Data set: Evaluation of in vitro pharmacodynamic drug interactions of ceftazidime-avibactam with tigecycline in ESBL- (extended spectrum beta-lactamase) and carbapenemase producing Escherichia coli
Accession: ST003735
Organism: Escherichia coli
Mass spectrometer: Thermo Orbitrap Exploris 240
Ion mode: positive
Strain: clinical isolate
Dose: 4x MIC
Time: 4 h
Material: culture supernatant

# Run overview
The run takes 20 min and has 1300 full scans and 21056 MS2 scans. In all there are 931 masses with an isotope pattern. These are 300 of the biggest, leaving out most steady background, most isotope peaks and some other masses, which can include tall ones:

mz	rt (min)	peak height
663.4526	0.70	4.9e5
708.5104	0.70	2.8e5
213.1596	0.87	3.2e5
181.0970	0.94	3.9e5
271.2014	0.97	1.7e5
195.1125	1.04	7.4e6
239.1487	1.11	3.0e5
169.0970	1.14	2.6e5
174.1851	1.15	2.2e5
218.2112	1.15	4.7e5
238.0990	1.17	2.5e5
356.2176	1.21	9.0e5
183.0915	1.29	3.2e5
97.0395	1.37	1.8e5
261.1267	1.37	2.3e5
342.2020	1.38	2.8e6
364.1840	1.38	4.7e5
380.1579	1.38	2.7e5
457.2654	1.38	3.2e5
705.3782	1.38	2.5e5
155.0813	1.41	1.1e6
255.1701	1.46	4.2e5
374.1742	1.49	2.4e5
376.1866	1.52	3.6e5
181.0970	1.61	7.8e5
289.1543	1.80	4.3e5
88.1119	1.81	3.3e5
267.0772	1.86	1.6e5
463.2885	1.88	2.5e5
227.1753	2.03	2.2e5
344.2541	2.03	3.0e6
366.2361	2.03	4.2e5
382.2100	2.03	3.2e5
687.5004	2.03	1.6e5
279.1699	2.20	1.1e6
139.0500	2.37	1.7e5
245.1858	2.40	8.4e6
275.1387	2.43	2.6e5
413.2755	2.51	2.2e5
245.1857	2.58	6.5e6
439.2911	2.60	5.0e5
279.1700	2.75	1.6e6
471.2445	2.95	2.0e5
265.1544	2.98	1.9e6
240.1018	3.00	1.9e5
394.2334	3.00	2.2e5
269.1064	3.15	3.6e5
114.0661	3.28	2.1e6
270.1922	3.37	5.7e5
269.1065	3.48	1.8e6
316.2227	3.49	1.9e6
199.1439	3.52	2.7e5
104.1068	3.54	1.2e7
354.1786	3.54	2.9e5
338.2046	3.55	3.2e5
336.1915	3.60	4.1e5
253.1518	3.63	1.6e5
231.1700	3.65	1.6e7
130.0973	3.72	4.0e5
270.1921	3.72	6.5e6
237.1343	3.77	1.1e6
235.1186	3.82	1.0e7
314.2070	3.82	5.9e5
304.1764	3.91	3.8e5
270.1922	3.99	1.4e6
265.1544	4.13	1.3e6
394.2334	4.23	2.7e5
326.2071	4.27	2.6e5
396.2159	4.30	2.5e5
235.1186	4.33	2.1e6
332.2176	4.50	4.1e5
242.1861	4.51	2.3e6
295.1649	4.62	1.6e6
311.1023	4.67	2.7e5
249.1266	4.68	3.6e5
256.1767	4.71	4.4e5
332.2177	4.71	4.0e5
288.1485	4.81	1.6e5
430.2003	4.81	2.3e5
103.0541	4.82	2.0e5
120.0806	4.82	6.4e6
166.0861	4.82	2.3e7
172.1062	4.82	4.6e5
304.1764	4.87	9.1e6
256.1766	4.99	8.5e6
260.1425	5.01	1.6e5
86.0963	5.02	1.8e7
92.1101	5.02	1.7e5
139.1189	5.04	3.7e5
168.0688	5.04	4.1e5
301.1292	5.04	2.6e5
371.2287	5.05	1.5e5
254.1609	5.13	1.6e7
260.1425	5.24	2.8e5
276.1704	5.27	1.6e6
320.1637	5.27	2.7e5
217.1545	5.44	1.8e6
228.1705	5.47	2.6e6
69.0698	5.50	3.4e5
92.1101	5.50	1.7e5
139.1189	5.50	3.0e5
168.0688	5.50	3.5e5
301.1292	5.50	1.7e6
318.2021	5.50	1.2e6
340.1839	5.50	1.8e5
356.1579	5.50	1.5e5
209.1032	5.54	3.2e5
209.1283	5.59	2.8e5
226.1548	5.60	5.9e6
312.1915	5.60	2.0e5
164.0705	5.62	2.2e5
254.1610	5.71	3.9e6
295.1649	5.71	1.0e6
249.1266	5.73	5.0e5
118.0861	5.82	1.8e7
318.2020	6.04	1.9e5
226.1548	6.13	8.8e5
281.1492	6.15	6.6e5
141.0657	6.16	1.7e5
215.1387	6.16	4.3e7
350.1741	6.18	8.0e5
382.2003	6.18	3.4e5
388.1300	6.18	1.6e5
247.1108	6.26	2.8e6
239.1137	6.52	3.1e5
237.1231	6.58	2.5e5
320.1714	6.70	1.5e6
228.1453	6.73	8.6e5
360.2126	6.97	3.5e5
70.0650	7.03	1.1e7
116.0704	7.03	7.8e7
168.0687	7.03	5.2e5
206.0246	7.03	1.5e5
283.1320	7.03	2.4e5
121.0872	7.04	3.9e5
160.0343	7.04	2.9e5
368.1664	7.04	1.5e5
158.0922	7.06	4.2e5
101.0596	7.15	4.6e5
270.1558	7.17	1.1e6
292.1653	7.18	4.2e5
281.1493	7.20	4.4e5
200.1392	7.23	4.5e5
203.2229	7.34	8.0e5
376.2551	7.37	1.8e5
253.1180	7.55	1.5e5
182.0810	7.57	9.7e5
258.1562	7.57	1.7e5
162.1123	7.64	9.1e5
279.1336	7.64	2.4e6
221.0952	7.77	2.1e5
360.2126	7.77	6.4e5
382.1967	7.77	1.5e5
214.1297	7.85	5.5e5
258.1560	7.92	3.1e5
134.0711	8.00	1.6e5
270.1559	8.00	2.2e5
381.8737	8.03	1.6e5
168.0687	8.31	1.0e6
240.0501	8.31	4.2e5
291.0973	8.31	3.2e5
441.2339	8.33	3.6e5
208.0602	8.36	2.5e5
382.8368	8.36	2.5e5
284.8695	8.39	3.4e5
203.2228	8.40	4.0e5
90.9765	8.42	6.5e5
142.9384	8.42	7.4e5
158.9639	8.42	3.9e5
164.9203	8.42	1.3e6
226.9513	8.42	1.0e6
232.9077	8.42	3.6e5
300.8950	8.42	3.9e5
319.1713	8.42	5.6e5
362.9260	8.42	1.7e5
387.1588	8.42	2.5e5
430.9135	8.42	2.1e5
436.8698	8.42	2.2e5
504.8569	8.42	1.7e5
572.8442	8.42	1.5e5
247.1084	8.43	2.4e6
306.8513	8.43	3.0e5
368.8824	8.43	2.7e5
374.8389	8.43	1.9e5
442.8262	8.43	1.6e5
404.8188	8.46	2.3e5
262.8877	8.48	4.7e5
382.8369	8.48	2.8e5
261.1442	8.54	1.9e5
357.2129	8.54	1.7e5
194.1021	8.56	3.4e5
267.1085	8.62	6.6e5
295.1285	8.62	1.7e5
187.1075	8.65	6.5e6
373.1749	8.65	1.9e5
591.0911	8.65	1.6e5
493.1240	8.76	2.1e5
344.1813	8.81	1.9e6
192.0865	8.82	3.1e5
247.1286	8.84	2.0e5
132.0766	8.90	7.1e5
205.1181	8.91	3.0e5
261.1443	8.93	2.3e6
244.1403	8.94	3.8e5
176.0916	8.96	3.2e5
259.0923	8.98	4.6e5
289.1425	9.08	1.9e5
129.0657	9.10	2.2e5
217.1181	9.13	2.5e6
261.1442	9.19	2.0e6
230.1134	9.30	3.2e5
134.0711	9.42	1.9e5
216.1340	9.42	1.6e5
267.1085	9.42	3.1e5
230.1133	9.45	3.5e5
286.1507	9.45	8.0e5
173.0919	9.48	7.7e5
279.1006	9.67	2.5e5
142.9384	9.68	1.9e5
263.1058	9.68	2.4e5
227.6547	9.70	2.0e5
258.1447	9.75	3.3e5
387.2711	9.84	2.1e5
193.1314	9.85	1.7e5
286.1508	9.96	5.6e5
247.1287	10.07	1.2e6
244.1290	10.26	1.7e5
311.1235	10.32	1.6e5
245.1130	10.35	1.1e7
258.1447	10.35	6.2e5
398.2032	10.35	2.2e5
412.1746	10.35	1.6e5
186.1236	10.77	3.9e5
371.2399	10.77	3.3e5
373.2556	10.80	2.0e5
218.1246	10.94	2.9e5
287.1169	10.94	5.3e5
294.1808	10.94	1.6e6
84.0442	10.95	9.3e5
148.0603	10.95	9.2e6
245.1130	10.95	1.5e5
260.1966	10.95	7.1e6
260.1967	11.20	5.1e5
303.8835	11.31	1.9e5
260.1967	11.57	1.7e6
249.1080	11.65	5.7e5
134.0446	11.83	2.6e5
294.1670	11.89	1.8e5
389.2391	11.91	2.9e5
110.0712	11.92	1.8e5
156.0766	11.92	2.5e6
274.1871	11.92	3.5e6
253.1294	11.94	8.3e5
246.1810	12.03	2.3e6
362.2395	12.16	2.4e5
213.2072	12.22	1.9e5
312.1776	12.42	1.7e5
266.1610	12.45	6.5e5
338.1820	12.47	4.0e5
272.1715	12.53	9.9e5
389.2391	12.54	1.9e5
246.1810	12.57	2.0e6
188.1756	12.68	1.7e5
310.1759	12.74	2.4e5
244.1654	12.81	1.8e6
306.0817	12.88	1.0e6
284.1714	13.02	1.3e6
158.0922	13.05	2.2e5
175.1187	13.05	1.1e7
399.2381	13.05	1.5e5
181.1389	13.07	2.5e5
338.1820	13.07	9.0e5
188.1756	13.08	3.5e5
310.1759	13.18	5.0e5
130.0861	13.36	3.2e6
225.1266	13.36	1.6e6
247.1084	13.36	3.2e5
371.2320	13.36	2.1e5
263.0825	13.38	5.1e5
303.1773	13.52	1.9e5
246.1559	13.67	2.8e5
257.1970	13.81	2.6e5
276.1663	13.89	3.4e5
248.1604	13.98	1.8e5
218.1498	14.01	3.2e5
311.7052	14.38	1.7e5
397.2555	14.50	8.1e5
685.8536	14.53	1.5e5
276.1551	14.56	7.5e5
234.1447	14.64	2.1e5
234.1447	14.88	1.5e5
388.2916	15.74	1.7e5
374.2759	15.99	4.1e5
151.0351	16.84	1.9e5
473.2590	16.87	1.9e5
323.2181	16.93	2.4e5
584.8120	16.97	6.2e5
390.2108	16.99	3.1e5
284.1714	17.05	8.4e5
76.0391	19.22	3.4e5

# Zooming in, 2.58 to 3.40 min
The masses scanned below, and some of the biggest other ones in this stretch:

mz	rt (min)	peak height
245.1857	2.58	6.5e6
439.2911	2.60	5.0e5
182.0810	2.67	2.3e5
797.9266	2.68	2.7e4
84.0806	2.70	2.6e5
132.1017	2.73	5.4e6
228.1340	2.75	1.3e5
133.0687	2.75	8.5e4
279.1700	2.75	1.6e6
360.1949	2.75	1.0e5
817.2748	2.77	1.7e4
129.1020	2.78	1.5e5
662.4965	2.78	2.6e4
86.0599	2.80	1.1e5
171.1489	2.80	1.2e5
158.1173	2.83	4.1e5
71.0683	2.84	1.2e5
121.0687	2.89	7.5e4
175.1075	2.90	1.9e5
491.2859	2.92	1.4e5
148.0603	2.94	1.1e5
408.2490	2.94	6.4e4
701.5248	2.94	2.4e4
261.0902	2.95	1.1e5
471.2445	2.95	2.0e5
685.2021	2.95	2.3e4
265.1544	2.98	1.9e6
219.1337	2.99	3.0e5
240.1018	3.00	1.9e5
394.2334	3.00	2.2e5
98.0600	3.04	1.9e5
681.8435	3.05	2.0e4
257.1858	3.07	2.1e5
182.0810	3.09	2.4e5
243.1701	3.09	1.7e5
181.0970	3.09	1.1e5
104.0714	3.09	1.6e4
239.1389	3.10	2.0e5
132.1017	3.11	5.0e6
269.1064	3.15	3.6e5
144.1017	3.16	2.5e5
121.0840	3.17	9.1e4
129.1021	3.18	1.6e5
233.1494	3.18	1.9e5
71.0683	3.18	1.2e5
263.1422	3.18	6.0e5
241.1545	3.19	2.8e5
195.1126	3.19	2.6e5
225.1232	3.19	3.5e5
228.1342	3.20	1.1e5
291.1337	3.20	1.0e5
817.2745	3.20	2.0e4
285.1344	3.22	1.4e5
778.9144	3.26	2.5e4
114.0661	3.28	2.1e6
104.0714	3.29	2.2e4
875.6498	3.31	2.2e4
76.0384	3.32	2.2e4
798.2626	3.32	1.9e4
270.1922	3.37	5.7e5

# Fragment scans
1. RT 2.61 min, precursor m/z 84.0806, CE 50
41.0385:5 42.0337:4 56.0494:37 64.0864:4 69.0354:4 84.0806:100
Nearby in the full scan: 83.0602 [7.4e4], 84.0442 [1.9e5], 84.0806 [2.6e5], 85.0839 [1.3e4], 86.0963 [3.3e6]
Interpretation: The ion is C5H10N+.
Peak assignments:
  84.0806: C5H10N+ (precursor)
  56.0494: C3H6N+ loss of C2H4
  42.0337: C2H4N+ loss of C3H6
  41.0385: C3H5+ loss of C2H5N

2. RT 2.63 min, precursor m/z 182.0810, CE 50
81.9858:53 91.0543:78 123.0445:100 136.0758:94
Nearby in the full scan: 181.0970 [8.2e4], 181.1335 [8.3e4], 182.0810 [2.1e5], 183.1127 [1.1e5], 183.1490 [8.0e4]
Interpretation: Likely formula C9H11NO3 ([M+H]+, ion C9H12NO3+).
Candidates for C9H11NO3 [M+H]+, with the chance of each:
  Tyrosine, NC(Cc1ccc(O)cc1)C(=O)O: 0.26
  3-Hydroxyphenylalanine, NC(Cc1cccc(O)c1)C(=O)O: 0.09
  o-Tyrosine, NC(Cc1ccccc1O)C(=O)O: 0.04
  none of these: 0.61
Peak assignments:
  136.0758: C8H10NO+ loss of CH2O2
  123.0445: C7H7O2+ loss of C2H5NO
  91.0543: C7H7+ loss of C2H5NO3

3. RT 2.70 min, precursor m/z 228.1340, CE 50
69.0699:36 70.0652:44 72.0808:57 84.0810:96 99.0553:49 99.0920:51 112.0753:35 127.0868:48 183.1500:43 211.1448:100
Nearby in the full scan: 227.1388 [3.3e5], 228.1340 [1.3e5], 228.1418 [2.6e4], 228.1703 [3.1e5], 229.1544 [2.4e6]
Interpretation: The ion is C10H18N3O3+. This ion alone may not settle the call. The spectrum may be mixed.
Peak assignments:
  127.0868: C6H11N2O+ loss of C4H7NO2
  112.0753: C6H10NO+ loss of C4H8N2O2
  99.0920: C5H11N2+ loss of C5H7NO3
  99.0553: C4H7N2O+ loss of C6H11NO2
  84.0810: C5H10N+ loss of C5H8N2O3
  72.0808: C4H10N+ loss of C6H8N2O3
  70.0652: C4H8N+ loss of C6H10N2O3
  69.0699: C5H9+ loss of C5H9N3O3

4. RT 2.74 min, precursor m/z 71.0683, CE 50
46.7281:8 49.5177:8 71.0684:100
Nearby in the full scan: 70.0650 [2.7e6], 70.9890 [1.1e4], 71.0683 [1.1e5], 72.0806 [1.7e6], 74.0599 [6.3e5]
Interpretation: The ion is C4H8N+. The selected precursor is its M+1 isotope peak.

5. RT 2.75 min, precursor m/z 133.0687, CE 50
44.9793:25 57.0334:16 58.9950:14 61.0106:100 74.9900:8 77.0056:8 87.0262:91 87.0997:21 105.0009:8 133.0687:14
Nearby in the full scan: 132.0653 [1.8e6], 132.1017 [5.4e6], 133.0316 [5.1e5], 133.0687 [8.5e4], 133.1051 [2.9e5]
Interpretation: The ion is C5H10NO3+. The selected precursor is its M+1 isotope peak. The spectrum may be mixed.

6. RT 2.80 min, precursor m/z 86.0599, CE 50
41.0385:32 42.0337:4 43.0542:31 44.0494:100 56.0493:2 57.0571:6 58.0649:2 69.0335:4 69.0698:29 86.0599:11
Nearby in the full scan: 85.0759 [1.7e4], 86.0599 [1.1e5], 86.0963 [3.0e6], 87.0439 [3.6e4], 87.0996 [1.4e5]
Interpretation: Likely formula C4H7NO ([M+H]+, ion C4H8NO+).
Candidates for C4H7NO [M+H]+, with the chance of each:
  pyrrolidin-3-one, O=C1CCNC1: 0.10
  2-methylazetidin-3-one, CC1NCC1=O: 0.03
  none of these: 0.87
Peak assignments:
  86.0599: C4H8NO+ (precursor)
  44.0494: C2H6N+ loss of C2H2O
  43.0542: C3H7+ loss of HNCO
  42.0337: C2H4N+ loss of C2H4O
  41.0385: C3H5+ loss of CH3NO

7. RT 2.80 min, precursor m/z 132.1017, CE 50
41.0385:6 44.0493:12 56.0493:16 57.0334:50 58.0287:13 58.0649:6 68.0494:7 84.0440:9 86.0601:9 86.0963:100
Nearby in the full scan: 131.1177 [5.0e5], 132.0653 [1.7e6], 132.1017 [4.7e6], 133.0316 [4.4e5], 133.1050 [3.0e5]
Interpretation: The ion is C6H14NO2+. Class: Carboxylic acids and derivatives.
Peak assignments:
  86.0963: C5H12N+ loss of CH2O2
  86.0601: C4H8NO+ loss of C2H6O
  84.0440: C4H6NO+
  68.0494: C4H6N+
  58.0649: C3H8N+ loss of C3H6O2
  58.0287: C2H4NO+ loss of C4H10O
  57.0334: C3H5O+ loss of C3H9NO
  56.0493: C3H6N+ loss of C3H8O2
  44.0493: C2H6N+ loss of C4H8O2
  41.0385: C3H5+ loss of C3H9NO2

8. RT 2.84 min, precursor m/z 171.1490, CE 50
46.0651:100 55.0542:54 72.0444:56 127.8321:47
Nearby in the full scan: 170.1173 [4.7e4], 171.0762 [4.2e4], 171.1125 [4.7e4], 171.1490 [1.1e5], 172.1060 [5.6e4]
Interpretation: Likely formula C9H18N2O ([M+H]+, ion C9H19N2O+).
Peak assignments:
  72.0444: C3H6NO+ loss of C6H13N
  55.0542: C4H7+ loss of C5H12N2O
  46.0651: C2H8N+ loss of C7H11NO

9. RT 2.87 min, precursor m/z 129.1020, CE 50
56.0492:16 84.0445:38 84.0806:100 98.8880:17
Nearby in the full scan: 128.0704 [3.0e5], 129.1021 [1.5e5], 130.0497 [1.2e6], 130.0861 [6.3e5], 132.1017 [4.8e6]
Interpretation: Likely formula C6H12N2O ([M+H]+, ion C6H13N2O+). Class: Carboxylic acids and derivatives.
Peak assignments:
  84.0806: C5H10N+ loss of CH3NO
  84.0445: C4H6NO+ loss of C2H7N
  56.0492: C3H6N+ loss of C3H7NO

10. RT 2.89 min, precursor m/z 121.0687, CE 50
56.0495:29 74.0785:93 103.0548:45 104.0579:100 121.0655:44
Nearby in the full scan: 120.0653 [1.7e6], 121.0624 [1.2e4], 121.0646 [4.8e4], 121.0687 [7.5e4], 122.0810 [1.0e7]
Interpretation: The ion is C4H10NO3+. The selected precursor is its M+1 isotope peak. The spectrum may be mixed.

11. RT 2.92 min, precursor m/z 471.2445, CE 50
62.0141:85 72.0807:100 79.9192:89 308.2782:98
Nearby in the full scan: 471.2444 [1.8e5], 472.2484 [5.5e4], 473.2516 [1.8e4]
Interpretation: Ion formula probably C21H35N4O8+. This scan alone may not settle the call. Much of the strong signal is not assigned to this ion.

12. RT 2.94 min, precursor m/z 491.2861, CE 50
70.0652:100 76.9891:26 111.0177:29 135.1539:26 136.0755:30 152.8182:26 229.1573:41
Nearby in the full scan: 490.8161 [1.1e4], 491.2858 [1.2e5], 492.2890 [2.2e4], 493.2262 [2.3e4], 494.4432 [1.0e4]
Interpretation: The ion is C25H39N4O6+.
Peak assignments:
  229.1573: C14H19N3+•
  136.0755: C8H10NO+
  70.0652: C4H8N+

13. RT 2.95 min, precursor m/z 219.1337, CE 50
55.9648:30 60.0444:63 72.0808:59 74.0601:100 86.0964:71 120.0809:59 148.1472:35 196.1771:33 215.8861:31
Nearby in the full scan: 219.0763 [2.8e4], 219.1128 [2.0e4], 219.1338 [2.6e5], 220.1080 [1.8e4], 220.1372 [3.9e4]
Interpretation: The ion is C9H19N2O4+. Class: Carboxylic acids and derivatives.
Candidates for C9H18N2O4 [M+H]+, with the chance of each:
  valylthreonine, CC(C)C(N)C(=O)NC(C(=O)O)C(C)O: 0.07
  Serylleucine, CC(C)CC(NC(=O)C(N)CO)C(=O)O: 0.06
  Leu-Ser, CC(C)CC(N)C(=O)NC(CO)C(=O)O: 0.03
  2-[[(2S,3R)-2-amino-3-hydroxybutanoyl]amino]pentanoic acid, CCCC(NC(=O)C(N)C(C)O)C(=O)O (in silico): 0.03
  none of these: 0.81
Peak assignments:
  120.0809: C8H10N+
  86.0964: C5H12N+ loss of C4H7NO4
  74.0601: C3H8NO+ loss of C6H11NO3
  72.0808: C4H10N+ loss of C5H9NO4
  60.0444: C2H6NO+ loss of C7H13NO3

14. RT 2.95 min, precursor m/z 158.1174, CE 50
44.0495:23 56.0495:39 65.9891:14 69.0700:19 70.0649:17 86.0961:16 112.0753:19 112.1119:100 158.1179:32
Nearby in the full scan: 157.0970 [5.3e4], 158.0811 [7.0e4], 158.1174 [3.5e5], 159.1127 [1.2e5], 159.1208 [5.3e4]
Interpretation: Likely formula C8H15NO2 ([M+H]+, ion C8H16NO2+). Class: Carboxylic acids and derivatives.
Candidates for C8H15NO2 [M+H]+, with the chance of each:
  2-(ethenylamino)-4-methylpentanoic acid, C=CNC(CC(C)C)C(=O)O: 0.15
  2-methyl-4-(2-methylpropyl)-1,3-oxazolidin-5-one, CC(C)CC1NC(C)OC1=O: 0.09
  2-(pentylideneamino)propanoic acid, CCCCC=NC(C)C(=O)O: 0.06
  C=CNC(C(=O)O)C(C)CC (in silico): 0.05
  none of these: 0.65
Peak assignments:
  158.1179: C8H16NO2+ (precursor)
  112.1119: C7H14N+ loss of CH2O2
  112.0753: C6H10NO+ loss of C2H6O
  86.0961: C5H12N+ loss of C3H4O2
  70.0649: C4H8N+ loss of C4H8O2
  69.0700: C5H9+ loss of C3H7NO2
  56.0495: C3H6N+ loss of C5H10O2
  44.0495: C2H6N+ loss of C6H10O2

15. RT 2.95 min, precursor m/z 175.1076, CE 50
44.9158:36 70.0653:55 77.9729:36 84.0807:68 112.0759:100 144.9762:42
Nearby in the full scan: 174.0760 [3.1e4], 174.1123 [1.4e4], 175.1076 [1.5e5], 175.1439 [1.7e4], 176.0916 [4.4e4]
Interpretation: The ion is C7H15N2O3+. Class: Carboxylic acids and derivatives.
Peak assignments:
  112.0759: C6H10NO+ loss of CH5NO2
  84.0807: C5H10N+ loss of C2H5NO3
  70.0653: C4H8N+ loss of C3H7NO3

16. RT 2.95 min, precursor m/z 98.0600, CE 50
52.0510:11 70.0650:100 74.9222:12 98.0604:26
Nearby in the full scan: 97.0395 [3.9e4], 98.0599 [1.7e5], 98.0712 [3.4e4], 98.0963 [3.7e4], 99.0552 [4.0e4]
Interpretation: The ion is C5H8NO+.
Peak assignments:
  98.0604: C5H8NO+ (precursor)
  70.0650: C4H8N+ loss of CO

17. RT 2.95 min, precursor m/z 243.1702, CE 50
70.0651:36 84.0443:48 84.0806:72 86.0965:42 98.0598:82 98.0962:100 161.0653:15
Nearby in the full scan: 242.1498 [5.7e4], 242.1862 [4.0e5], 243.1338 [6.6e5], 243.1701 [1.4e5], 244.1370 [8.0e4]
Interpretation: The ion is C12H23N2O3+.
Peak assignments:
  98.0962: C6H12N+ loss of C6H11NO3
  98.0598: C5H8NO+ loss of C7H15NO2
  86.0965: C5H12N+ loss of C7H11NO3
  84.0806: C5H10N+ loss of C7H13NO3
  84.0443: C4H6NO+ loss of C8H17NO2
  70.0651: C4H8N+ loss of C8H15NO3

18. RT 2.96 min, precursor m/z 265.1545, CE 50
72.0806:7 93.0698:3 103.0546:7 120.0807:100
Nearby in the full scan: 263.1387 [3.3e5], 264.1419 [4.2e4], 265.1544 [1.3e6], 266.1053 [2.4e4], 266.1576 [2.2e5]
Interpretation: The ion is C14H21N2O3+. Class: Carboxylic acids and derivatives.
Peak assignments:
  120.0807: C8H10N+ loss of C6H11NO3
  103.0546: C8H7+ loss of C6H14N2O3
  72.0806: C4H10N+ loss of C10H11NO3

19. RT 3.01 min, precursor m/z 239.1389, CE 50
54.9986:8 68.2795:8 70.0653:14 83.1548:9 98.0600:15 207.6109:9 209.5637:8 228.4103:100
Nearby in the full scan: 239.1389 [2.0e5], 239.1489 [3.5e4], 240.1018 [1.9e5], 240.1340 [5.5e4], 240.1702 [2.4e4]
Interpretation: Ion formula probably C12H19N2O3+. Much of the strong signal is not assigned to this ion.

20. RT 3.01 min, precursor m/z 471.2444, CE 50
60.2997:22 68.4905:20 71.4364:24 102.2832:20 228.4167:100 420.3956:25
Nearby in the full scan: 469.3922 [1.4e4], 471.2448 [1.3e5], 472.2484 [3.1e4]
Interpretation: Ion formula probably C21H35N4O8+. This scan alone may not settle the call. Much of the strong signal is not assigned to this ion.

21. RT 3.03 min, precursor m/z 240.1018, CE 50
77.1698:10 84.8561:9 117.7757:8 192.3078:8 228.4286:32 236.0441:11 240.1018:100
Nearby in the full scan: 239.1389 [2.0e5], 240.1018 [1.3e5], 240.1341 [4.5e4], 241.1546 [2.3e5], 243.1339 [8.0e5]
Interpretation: The ion is C15H14NO2+. This scan alone may not settle the call.

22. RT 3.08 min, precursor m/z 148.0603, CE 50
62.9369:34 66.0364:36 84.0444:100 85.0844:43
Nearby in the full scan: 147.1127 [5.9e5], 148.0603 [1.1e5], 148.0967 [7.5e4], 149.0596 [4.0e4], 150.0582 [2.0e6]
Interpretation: Likely formula C5H9NO4 ([M+H]+, ion C5H10NO4+). Much of the strong signal is not assigned to this ion. The spectrum may be mixed.

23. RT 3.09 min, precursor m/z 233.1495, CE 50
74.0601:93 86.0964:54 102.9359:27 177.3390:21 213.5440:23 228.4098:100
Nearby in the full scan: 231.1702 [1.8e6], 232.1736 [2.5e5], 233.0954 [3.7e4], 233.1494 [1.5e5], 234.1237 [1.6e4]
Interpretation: The ion is C10H21N2O4+. Much of the strong signal is not assigned to this ion.

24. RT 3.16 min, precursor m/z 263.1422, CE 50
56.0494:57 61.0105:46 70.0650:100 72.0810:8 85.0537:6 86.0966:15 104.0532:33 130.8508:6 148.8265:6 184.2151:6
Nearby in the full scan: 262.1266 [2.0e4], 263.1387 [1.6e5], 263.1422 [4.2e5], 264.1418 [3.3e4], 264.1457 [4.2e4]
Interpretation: Likely formula C11H22N2O3S ([M+H]+, ion C11H23N2O3S+). Class: Carboxylic acids and derivatives.
Candidates for C11H22N2O3S [M+H]+, with the chance of each:
  methionylisoleucine, CCC(C)C(NC(=O)C(N)CCSC)C(=O)O: 0.42
  none of these: 0.58
Peak assignments:
  104.0532: C4H10NS+ loss of C7H13NO3
  86.0966: C5H12N+ loss of C6H11NO3S
  72.0810: C4H10N+ loss of C7H13NO3S
  70.0650: C4H8N+ loss of C7H15NO3S
  61.0105: C2H5S+
  56.0494: C3H6N+

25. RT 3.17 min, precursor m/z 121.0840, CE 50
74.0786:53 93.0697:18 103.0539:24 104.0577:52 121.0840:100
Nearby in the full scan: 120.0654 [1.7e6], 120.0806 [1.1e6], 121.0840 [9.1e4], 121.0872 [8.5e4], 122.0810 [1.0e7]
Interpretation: The ion is C8H10N+. The selected precursor is its M+1 isotope peak. The spectrum may be mixed.

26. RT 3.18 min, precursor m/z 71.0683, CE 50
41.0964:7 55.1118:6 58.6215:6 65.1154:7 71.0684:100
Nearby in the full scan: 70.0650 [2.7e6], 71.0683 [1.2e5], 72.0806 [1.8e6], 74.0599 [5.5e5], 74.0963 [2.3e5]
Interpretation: The ion is C4H8N+. The selected precursor is its M+1 isotope peak.

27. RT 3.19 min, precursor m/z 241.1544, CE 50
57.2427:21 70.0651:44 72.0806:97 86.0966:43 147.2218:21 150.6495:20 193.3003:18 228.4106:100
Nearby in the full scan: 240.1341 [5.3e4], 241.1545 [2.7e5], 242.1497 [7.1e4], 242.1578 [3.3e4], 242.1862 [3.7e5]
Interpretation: The ion is C12H21N2O3+.
Peak assignments:
  86.0966: C5H12N+ loss of C7H9NO3
  72.0806: C4H10N+ loss of C8H11NO3
  70.0651: C4H8N+ loss of C8H13NO3

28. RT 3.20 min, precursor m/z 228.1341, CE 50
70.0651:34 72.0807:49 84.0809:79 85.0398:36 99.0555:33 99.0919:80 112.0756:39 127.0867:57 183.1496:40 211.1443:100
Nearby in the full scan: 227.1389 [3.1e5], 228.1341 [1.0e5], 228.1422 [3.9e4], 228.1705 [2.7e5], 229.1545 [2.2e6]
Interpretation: The ion is C10H18N3O3+. This ion alone may not settle the call. The spectrum may be mixed.
Peak assignments:
  127.0867: C6H11N2O+ loss of C4H7NO2
  112.0756: C6H10NO+ loss of C4H8N2O2
  99.0919: C5H11N2+ loss of C5H7NO3
  99.0555: C4H7N2O+ loss of C6H11NO2
  85.0398: C3H5N2O+ loss of C7H13NO2
  84.0809: C5H10N+ loss of C5H8N2O3
  72.0807: C4H10N+ loss of C6H8N2O3
  70.0651: C4H8N+ loss of C6H10N2O3

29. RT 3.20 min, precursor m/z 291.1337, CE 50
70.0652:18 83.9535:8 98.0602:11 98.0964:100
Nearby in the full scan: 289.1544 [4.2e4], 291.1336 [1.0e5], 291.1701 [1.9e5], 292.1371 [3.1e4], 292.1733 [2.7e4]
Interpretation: Likely formula C15H18N2O4 ([M+H]+, ion C15H19N2O4+). The spectrum may be mixed.
Peak assignments:
  98.0964: C6H12N+ loss of C9H7NO4
  98.0602: C5H8NO+ loss of C10H11NO3
  70.0652: C4H8N+

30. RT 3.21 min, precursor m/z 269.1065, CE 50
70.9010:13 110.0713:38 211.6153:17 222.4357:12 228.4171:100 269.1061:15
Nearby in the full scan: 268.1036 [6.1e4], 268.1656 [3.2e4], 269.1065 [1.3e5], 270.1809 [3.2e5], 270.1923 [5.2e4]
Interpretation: The ion is C11H17N4O2S+. This scan alone may not settle the call. Much of the strong signal is not assigned to this ion.

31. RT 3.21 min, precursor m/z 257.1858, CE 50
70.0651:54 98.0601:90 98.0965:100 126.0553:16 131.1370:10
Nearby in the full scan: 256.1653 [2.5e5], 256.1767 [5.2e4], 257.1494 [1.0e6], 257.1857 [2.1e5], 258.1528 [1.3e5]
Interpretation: Ion formula probably C13H25N2O3+. The spectrum may be mixed.
Peak assignments:
  126.0553: C6H8NO2+ loss of C7H17NO
  98.0965: C6H12N+ loss of C7H13NO3
  98.0601: C5H8NO+ loss of C8H17NO2
  70.0651: C4H8N+ loss of C9H17NO3

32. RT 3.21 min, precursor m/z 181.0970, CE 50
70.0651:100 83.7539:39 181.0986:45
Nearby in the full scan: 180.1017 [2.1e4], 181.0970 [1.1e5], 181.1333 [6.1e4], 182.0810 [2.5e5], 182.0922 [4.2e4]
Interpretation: The ion is C9H13N2O2+. This scan alone may not settle the call.
Peak assignments:
  181.0986: C9H13N2O2+ (precursor)
  70.0651: C4H8N+ loss of C5H5NO2

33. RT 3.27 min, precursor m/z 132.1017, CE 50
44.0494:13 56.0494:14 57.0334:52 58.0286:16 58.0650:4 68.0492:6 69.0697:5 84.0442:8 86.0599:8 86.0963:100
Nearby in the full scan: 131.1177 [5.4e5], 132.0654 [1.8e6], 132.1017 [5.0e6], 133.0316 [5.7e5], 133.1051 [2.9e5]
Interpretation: Likely Leucine, CC(C)CC(N)C(=O)O or a close isomer (C6H13NO2, [M+H]+). Class: Carboxylic acids and derivatives.
Peak assignments:
  86.0963: C5H12N+ loss of CH2O2
  86.0599: C4H8NO+ loss of C2H6O
  84.0442: C4H6NO+
  69.0697: C5H9+ loss of CH5NO2
  68.0492: C4H6N+
  58.0650: C3H8N+ loss of C3H6O2
  58.0286: C2H4NO+ loss of C4H10O
  57.0334: C3H5O+ loss of C3H9NO
  56.0494: C3H6N+ loss of C3H8O2
  44.0494: C2H6N+ loss of C4H8O2

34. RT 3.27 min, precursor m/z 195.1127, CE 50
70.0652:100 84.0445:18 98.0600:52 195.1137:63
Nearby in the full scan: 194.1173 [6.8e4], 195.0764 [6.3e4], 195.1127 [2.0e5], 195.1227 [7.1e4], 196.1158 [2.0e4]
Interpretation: The ion is C10H15N2O2+.
Peak assignments:
  195.1137: C10H15N2O2+ (precursor)
  98.0600: C5H8NO+ loss of C5H7NO
  84.0445: C4H6NO+ loss of C6H9NO
  70.0652: C4H8N+ loss of C6H7NO2

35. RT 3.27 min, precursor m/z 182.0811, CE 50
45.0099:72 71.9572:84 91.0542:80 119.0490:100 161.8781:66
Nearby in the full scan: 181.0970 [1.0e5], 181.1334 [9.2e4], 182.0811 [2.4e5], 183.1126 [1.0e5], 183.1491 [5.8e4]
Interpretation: Ion formula probably C9H12NO3+. Much of the strong signal is not assigned to this ion.

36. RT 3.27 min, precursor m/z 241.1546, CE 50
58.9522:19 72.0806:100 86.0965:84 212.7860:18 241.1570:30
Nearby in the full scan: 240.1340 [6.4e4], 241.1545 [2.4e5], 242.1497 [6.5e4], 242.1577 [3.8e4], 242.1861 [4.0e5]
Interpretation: Ion formula probably C12H21N2O3+.
Peak assignments:
  241.1570: C12H21N2O3+ (precursor)
  86.0965: C5H12N+ loss of C7H9NO3
  72.0806: C4H10N+ loss of C8H11NO3

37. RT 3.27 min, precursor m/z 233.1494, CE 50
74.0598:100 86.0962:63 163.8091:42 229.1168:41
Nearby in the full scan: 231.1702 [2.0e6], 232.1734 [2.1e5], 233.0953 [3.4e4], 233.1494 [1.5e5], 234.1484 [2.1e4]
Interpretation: The ion is C10H21N2O4+. Class: Carboxylic acids and derivatives.
Peak assignments:
  86.0962: C5H12N+ loss of C5H9NO4
  74.0598: C3H8NO+ loss of C7H13NO3

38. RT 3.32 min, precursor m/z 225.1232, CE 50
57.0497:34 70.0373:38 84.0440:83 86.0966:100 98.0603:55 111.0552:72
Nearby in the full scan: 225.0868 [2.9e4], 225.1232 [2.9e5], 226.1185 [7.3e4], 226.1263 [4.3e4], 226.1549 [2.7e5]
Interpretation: The ion is C11H17N2O3+.
Peak assignments:
  111.0552: C5H7N2O+ loss of C6H10O2
  98.0603: C5H8NO+ loss of C6H9NO2
  86.0966: C5H12N+ loss of C6H5NO3
  84.0440: C4H6NO+ loss of C7H11NO2

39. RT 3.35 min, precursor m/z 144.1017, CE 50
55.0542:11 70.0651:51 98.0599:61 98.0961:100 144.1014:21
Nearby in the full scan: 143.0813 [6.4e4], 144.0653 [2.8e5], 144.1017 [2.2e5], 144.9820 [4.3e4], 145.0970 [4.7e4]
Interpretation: The ion is C7H14NO2+. Class: Carboxylic acids and derivatives.
Peak assignments:
  144.1014: C7H14NO2+ (precursor)
  98.0961: C6H12N+ loss of CH2O2
  98.0599: C5H8NO+ loss of C2H6O
  70.0651: C4H8N+ loss of C3H6O2
  55.0542: C4H7+ loss of C3H7NO2

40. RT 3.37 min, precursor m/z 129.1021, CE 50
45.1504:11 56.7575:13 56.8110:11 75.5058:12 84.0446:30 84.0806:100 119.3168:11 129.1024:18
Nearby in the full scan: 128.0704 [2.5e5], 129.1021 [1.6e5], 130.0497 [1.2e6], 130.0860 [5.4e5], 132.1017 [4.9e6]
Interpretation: Likely formula C6H12N2O ([M+H]+, ion C6H13N2O+).
Peak assignments:
  129.1024: C6H13N2O+ (precursor)
  84.0806: C5H10N+ loss of CH3NO
  84.0446: C4H6NO+ loss of C2H7N

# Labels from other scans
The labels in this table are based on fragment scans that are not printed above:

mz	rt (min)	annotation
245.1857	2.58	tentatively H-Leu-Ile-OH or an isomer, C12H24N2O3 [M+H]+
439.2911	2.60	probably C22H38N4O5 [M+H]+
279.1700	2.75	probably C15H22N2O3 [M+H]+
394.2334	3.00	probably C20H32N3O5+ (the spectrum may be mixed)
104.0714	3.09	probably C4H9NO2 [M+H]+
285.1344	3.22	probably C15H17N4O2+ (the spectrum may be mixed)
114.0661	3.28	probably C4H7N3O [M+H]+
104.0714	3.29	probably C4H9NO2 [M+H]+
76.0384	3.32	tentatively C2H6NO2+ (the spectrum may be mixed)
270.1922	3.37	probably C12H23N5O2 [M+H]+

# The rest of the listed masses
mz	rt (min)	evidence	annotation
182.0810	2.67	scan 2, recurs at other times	probably C9H11NO3 [M+H]+ (perhaps background, or a peak's tail)
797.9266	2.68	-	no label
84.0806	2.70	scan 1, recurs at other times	C5H10N+ (perhaps background, or a peak's tail)
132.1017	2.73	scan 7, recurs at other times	C6H14NO2+ (perhaps background, or a peak's tail)
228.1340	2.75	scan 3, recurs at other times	probably C10H18N3O3+ (the spectrum may be mixed) (perhaps background, or a peak's tail)
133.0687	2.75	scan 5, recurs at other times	perhaps an isotope peak of C5H10NO3+ (perhaps background, or a peak's tail)
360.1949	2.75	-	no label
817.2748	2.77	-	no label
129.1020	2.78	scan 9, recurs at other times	probably C6H12N2O [M+H]+ (perhaps background, or a peak's tail)
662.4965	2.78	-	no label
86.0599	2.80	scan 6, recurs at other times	probably C4H7NO [M+H]+ (perhaps background, or a peak's tail)
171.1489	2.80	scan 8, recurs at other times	probably C9H18N2O [M+H]+ (perhaps background, or a peak's tail)
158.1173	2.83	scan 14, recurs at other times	probably C8H15NO2 [M+H]+ (perhaps background, or a peak's tail)
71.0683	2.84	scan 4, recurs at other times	perhaps an isotope peak of C4H8N+ (perhaps background, or a peak's tail)
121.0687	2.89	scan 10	perhaps an isotope peak of C4H10NO3+
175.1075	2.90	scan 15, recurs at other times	C7H15N2O3+ (perhaps background, or a peak's tail)
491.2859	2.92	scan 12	C25H39N4O6+
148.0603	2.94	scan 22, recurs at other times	probably C5H9NO4 [M+H]+ (the spectrum may be mixed) (perhaps background, or a peak's tail)
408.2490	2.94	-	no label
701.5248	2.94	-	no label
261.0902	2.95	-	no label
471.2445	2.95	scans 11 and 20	tentatively C21H35N4O8+ (the spectrum may be mixed)
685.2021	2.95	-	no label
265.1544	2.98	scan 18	C14H21N2O3+
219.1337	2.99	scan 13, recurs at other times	C9H19N2O4+ (perhaps background, or a peak's tail)
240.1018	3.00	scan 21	probably C15H14NO2+
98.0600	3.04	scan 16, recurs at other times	C5H8NO+ (perhaps background, or a peak's tail)
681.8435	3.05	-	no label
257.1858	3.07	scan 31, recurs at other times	tentatively C13H25N2O3+ (the spectrum may be mixed) (perhaps background, or a peak's tail)
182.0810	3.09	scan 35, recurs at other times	tentatively C9H12NO3+ (the spectrum may be mixed) (perhaps background, or a peak's tail)
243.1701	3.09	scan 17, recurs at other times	C12H23N2O3+ (perhaps background, or a peak's tail)
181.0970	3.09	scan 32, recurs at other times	probably C9H13N2O2+ (perhaps background, or a peak's tail)
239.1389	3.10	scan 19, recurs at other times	tentatively C12H19N2O3+ (the spectrum may be mixed) (perhaps background, or a peak's tail)
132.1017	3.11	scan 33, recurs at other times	likely Leucine or an isomer, C6H13NO2 [M+H]+ (perhaps background, or a peak's tail)
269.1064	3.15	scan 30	probably C11H17N4O2S+ (the spectrum may be mixed)
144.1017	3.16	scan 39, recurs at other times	C7H14NO2+ (perhaps background, or a peak's tail)
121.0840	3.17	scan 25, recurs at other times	perhaps an isotope peak of C8H10N+ (perhaps background, or a peak's tail)
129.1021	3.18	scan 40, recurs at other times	probably C6H12N2O [M+H]+ (perhaps background, or a peak's tail)
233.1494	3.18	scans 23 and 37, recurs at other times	probably C10H21N2O4+ (the spectrum may be mixed) (perhaps background, or a peak's tail)
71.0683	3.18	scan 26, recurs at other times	perhaps an isotope peak of C4H8N+ (perhaps background, or a peak's tail)
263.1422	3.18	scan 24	probably C11H22N2O3S [M+H]+
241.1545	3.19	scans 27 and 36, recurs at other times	C12H21N2O3+ (perhaps background, or a peak's tail)
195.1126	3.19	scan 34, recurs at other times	C10H15N2O2+ (perhaps background, or a peak's tail)
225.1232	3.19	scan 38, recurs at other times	C11H17N2O3+ (perhaps background, or a peak's tail)
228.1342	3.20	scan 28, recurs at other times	probably C10H18N3O3+ (the spectrum may be mixed) (perhaps background, or a peak's tail)
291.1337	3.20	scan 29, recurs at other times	probably C15H18N2O4 [M+H]+ (the spectrum may be mixed) (perhaps background, or a peak's tail)
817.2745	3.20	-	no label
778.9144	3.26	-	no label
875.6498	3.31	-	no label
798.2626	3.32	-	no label